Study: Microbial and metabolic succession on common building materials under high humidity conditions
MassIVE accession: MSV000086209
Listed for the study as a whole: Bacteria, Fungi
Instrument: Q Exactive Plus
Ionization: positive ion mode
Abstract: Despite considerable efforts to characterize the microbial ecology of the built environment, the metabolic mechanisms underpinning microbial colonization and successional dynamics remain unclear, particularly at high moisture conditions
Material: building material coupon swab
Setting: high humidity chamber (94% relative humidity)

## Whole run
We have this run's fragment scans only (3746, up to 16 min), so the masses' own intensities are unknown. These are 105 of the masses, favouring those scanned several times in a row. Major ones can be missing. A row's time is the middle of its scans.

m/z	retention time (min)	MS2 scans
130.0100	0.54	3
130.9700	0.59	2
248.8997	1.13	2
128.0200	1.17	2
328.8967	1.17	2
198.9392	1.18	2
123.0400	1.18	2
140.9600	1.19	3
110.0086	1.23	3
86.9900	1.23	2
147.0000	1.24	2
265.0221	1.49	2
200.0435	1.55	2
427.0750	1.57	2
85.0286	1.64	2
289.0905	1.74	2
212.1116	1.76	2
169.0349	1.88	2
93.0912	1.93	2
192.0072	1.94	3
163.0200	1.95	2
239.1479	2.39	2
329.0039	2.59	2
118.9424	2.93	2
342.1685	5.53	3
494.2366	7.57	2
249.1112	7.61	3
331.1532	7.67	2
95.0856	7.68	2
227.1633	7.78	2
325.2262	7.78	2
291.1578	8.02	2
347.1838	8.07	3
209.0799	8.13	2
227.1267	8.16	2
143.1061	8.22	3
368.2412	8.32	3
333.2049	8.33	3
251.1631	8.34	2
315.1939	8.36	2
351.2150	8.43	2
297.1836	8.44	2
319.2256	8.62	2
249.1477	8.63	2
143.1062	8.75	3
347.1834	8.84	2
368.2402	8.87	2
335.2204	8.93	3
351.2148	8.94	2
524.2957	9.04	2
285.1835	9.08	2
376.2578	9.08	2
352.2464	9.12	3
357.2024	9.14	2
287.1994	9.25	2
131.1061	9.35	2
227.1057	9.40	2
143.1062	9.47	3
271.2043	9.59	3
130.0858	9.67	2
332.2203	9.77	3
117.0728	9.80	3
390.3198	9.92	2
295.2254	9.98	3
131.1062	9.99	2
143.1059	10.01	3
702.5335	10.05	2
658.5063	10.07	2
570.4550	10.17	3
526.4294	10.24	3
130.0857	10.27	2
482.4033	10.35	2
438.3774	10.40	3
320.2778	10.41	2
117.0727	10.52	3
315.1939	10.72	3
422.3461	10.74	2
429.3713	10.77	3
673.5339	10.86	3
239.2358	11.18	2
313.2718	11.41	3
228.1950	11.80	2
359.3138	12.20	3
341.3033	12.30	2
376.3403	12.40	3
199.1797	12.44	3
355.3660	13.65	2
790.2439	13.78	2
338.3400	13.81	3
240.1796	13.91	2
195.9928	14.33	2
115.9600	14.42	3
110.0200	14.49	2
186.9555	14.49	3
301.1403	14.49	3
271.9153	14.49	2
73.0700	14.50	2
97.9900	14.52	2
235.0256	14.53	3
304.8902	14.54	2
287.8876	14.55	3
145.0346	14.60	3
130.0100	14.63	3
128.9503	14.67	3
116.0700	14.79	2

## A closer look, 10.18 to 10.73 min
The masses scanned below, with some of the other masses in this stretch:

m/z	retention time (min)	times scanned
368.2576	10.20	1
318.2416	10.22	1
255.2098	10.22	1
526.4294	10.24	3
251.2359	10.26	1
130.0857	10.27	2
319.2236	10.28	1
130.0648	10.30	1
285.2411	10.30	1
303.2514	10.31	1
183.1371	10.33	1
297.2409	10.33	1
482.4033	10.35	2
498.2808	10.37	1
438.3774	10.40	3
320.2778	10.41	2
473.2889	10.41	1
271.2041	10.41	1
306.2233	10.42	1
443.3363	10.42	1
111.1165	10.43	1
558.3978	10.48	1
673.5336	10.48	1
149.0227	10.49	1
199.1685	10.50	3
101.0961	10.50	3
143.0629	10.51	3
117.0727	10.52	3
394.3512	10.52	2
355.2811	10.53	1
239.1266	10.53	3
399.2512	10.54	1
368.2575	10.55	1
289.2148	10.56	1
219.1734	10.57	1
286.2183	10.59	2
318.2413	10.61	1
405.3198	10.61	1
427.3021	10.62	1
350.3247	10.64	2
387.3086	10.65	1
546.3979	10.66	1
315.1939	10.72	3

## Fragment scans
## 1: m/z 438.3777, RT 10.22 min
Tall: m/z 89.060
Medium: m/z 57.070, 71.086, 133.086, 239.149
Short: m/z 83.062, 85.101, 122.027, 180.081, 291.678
C23H52NO6+; most likely C23H48O6 as [M+NH4]+. No structure assigned.
Possible structures for C23H48O6 [M+NH4]+ (probability): 2-[2-[2-[2-(2-tridecoxyethoxy)ethoxy]ethoxy]ethoxy]ethanol, CCCCCCCCCCCCCOCCOCCOCCOCCOCCO (0.28); other (0.72)
Assigned peaks: 239.149 = C10H23O6+ (loss of C13H29N); 85.101 = C6H13+; 71.086 = C5H11+; 57.070 = C4H9+

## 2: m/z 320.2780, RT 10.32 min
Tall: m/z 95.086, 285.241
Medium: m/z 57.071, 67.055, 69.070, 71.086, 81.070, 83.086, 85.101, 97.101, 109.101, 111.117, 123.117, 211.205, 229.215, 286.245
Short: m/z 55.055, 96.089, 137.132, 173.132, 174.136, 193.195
C17H38NO4+; most likely C17H34O4 as [M+NH4]+. No structure assigned. Likely class: Glycerolipids.
Assigned peaks: 285.241 = C17H33O3+ (loss of H2O + NH3); 229.215 = C14H29O2+ (loss of C3H9NO2); 211.205 = C14H27O+; 193.195 = C14H25+; 137.132 = C10H17+; 123.117 = C9H15+; 111.117 = C8H15+; 109.101 = C8H13+; 97.101 = C7H13+; 95.086 = C7H11+; 85.101 = C6H13+; 83.086 = C6H11+; 81.070 = C6H9+; 71.086 = C5H11+; 69.070 = C5H9+; 67.055 = C5H7+; 57.071 = C4H9+; 55.055 = C4H7+

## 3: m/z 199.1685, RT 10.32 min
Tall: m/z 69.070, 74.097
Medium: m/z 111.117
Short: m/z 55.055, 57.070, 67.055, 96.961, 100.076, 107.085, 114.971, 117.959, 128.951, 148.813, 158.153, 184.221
C12H23O2+; most likely C12H22O2 as [M+H]+. No structure assigned.
Assigned peaks: 111.117 = C8H15+ (loss of C4H8O2); 69.070 = C5H9+ (loss of C7H14O2)

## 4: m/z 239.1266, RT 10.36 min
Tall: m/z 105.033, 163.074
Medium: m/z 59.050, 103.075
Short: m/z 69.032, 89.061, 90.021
C13H19O4+; most likely C13H18O4 as [M+H]+. No structure assigned.
Possible structures for C13H18O4 [M+H]+ (probability): 2-[2-(2-methoxyethoxy)ethoxy]-1-phenylethanone, COCCOCCOCC(=O)c1ccccc1 (0.14); 1-(2-hydroxypropoxy)propan-2-yl benzoate, CC(O)COCC(C)OC(=O)c1ccccc1 (0.09); other (0.77)
Assigned peaks: 163.074 = C10H11O2+ (loss of C3H8O2); 105.033 = C7H5O+ (loss of C6H14O3); 103.075 = C5H11O2+ (loss of C8H8O2); 59.050 = C3H7O+ (loss of C10H12O3)

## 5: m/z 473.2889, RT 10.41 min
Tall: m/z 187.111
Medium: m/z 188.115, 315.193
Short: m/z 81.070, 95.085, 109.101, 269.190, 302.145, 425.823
Ion formula probably C28H41O6+. This scan alone may not settle the call.
Assigned peaks: 269.190 = C19H25O+; 187.111 = C13H15O+

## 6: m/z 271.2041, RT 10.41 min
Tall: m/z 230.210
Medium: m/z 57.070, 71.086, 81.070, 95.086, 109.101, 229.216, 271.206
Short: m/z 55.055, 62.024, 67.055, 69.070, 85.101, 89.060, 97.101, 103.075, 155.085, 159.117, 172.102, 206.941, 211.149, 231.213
Ion formula probably C19H27O+.

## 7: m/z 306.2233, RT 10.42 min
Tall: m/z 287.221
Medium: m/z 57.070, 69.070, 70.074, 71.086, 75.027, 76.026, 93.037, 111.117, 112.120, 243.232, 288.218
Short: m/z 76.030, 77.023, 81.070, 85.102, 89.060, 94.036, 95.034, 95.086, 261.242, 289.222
Small ions: 111.117 C8H15+, 77.023 C2H5O3+, 71.086 C5H11+, 69.070 C5H9+, 57.070 C4H9+. Formula: undetermined. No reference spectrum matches.

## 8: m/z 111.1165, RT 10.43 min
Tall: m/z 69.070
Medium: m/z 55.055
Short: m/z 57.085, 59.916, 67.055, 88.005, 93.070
Ion formula C8H15+; adduct and structure open. Possibly formed in the source.
Assigned peaks: 69.070 = C5H9+ (loss of C3H6); 67.055 = C5H7+ (loss of C3H8); 55.055 = C4H7+ (loss of C4H8)

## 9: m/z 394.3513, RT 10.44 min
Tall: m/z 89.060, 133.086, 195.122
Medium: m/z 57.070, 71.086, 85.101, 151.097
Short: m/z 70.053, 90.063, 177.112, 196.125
C21H48NO5+; most likely C21H44O5 as [M+NH4]+. No structure assigned.
Assigned peaks: 195.122 = C8H19O5+ (loss of C13H29N); 151.097 = C6H15O4+; 85.101 = C6H13+; 71.086 = C5H11+; 57.070 = C4H9+

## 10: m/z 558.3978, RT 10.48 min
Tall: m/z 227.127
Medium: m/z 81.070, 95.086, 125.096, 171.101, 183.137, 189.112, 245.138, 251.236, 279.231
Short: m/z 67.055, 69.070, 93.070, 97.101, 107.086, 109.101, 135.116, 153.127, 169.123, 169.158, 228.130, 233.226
C30H56NO8+; most likely C30H52O8 as [M+NH4]+. No structure assigned.
Assigned peaks: 279.231 = C18H31O2+; 251.236 = C17H31O+; 245.138 = C12H21O5+; 233.226 = C17H29+; 227.127 = C12H19O4+; 189.112 = C9H17O4+; 183.137 = C11H19O2+; 171.101 = C9H15O3+; 169.158 = C11H21O+; 169.123 = C10H17O2+; 153.127 = C10H17O+; 135.116 = C10H15+; 125.096 = C8H13O+; 109.101 = C8H13+; 107.086 = C8H11+; 97.101 = C7H13+; 95.086 = C7H11+; 93.070 = C7H9+; 81.070 = C6H9+; 69.070 = C5H9+; 67.055 = C5H7+

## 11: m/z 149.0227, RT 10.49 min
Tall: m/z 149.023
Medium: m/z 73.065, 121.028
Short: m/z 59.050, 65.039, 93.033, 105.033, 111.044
Ion formula C8H5O3+; adduct and structure open.

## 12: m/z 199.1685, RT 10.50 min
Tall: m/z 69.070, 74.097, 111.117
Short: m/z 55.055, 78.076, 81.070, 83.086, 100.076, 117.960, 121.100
C12H23O2+; most likely C12H22O2 as [M+H]+. No structure assigned.
Assigned peaks: 111.117 = C8H15+ (loss of C4H8O2); 83.086 = C6H11+ (loss of C6H12O2); 69.070 = C5H9+ (loss of C7H14O2); 55.055 = C4H7+ (loss of C8H16O2)

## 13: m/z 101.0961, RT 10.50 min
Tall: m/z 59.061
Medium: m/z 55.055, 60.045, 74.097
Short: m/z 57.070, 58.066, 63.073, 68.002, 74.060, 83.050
C6H13O+; most likely C6H12O as [M+H]+. No structure assigned. Much of the strong signal is not assigned to this ion.

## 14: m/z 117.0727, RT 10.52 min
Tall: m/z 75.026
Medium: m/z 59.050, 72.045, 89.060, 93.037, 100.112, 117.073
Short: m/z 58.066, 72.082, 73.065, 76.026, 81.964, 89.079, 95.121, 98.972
Precursor loses C3H6 to 75.026. Formula: undetermined. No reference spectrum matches.

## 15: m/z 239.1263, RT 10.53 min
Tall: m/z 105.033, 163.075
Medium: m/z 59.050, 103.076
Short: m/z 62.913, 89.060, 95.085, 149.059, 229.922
C13H19O4+; most likely C13H18O4 as [M+H]+. No structure assigned.
Possible structures for C13H18O4 [M+H]+ (probability): 2-[2-(2-methoxyethoxy)ethoxy]-1-phenylethanone, COCCOCCOCC(=O)c1ccccc1 (0.14); 1-(2-hydroxypropoxy)propan-2-yl benzoate, CC(O)COCC(C)OC(=O)c1ccccc1 (0.09); other (0.77)
Assigned peaks: 163.075 = C10H11O2+ (loss of C3H8O2); 149.059 = C9H9O2+ (loss of C4H10O2); 105.033 = C7H5O+ (loss of C6H14O3); 103.076 = C5H11O2+ (loss of C8H8O2); 95.085 = C7H11+ (loss of C6H8O4); 89.060 = C4H9O2+ (loss of C9H10O2); 59.050 = C3H7O+ (loss of C10H12O3)

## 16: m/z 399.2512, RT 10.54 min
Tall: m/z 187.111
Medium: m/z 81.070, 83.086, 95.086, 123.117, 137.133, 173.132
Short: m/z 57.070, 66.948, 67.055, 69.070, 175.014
Ion formula C25H35O4+; adduct and structure open.
Assigned peaks: 187.111 = C13H15O+; 173.132 = C13H17+; 137.133 = C10H17+; 123.117 = C9H15+; 95.086 = C7H11+; 83.086 = C6H11+; 81.070 = C6H9+; 69.070 = C5H9+; 67.055 = C5H7+; 57.070 = C4H9+

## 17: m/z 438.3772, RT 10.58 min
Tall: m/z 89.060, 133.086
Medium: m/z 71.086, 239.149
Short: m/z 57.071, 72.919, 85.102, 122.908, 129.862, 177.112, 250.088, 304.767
C23H52NO6+; most likely C23H48O6 as [M+NH4]+. No structure assigned. Likely class: Organooxygen compounds.
Assigned peaks: 239.149 = C10H23O6+ (loss of C13H29N); 85.102 = C6H13+; 71.086 = C5H11+; 57.071 = C4H9+

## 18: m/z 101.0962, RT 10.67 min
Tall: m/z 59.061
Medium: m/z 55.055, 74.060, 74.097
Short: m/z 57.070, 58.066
Ion formula probably C6H13O+. This scan alone may not settle the call. Much of the strong signal is not assigned to this ion.

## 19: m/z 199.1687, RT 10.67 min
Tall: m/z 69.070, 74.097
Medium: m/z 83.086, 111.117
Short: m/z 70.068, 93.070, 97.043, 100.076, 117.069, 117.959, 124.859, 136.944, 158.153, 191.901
C12H23O2+; most likely C12H22O2 as [M+H]+. No structure assigned.
Assigned peaks: 111.117 = C8H15+ (loss of C4H8O2); 93.070 = C7H9+; 83.086 = C6H11+ (loss of C6H12O2); 69.070 = C5H9+ (loss of C7H14O2)

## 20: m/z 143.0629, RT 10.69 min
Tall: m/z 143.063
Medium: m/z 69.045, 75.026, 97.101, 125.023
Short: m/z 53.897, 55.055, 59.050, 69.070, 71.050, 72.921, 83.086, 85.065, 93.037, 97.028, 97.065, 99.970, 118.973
C6H11N2S+; most likely C6H10N2S as [M+H]+. No structure assigned. This scan alone may not settle the call.
Possible structures for C6H10N2S [M+H]+ (probability): 3-imidazol-1-ylpropane-1-thiol, SCCCn1ccnc1 (0.34); other (0.66)
Assigned peaks: 143.063 = C6H11N2S+ precursor; 83.086 = C6H11+ (loss of N2S); 75.026 = C3H7S+ (loss of C3H4N2); 69.070 = C5H9+ (loss of CH2N2S); 69.045 = C3H5N2+ (loss of C3H6S); 55.055 = C4H7+ (loss of C2H4N2S)

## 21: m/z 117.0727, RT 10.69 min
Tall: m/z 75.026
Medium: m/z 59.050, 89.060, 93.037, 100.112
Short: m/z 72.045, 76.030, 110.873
Precursor loses C3H6 to 75.026. Formula: undetermined. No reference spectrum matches.

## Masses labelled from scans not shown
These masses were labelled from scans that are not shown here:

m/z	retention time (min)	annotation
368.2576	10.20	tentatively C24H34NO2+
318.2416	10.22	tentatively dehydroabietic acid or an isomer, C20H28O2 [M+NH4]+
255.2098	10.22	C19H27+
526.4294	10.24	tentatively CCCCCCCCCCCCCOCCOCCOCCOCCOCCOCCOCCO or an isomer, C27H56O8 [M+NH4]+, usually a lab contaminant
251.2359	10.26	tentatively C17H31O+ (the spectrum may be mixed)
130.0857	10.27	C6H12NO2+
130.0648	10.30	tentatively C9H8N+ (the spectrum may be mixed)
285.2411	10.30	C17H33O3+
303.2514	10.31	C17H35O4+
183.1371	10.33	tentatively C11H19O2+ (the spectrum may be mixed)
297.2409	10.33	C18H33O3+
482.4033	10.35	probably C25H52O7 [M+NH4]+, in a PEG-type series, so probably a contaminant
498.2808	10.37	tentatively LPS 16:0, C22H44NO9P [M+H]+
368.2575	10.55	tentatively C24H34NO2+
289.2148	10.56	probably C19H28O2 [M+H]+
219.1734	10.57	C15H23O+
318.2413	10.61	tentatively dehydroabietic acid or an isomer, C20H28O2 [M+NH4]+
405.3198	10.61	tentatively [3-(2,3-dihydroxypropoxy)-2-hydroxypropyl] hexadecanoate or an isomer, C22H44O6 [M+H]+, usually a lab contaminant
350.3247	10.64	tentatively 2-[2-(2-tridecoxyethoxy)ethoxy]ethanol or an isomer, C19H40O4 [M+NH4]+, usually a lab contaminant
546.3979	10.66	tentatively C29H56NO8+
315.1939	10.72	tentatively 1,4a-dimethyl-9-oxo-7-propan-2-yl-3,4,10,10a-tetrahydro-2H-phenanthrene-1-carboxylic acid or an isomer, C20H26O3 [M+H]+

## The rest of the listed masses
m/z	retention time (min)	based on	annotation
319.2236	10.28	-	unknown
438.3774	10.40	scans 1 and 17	probably C23H48O6 [M+NH4]+, in a PEG-type series, so probably a contaminant
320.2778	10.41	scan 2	probably C17H34O4 [M+NH4]+
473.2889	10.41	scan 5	tentatively C28H41O6+
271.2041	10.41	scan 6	tentatively C19H27O+
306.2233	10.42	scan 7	unknown
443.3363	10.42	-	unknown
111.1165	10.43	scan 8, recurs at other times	C8H15+ (perhaps background, or a peak's tail)
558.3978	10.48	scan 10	probably C30H52O8 [M+NH4]+
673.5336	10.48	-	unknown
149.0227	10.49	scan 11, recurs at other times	probably C8H5O3+ (perhaps background, or a peak's tail)
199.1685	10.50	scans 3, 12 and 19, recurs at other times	probably C12H22O2 [M+H]+ (perhaps background, or a peak's tail)
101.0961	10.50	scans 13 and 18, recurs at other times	probably C6H12O [M+H]+ (the spectrum may be mixed) (perhaps background, or a peak's tail)
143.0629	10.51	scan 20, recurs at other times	probably C6H10N2S [M+H]+ (perhaps background, or a peak's tail)
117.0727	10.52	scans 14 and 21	unknown
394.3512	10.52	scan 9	probably C21H44O5 [M+NH4]+, in a PEG-type series, so probably a contaminant
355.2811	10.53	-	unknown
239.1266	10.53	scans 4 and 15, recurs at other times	probably C13H18O4 [M+H]+ (perhaps background, or a peak's tail)
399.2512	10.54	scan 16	C25H35O4+
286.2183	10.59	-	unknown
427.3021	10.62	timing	probably [M+Na]+ of the molecule that gives 405.3198 (C22H44O6), usually a lab contaminant
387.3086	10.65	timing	probably [M+H-H2O]+ of the molecule that gives 405.3198 (C22H44O6), usually a lab contaminant

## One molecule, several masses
- At 10.61 min, 3 masses probably come from one molecule, tentatively [3-(2,3-dihydroxypropoxy)-2-hydroxypropyl] hexadecanoate or an isomer (C22H44O6), usually a lab contaminant: 405.3198 [M+H]+, 427.3021 [M+Na]+ and 387.3086 [M+H-H2O]+.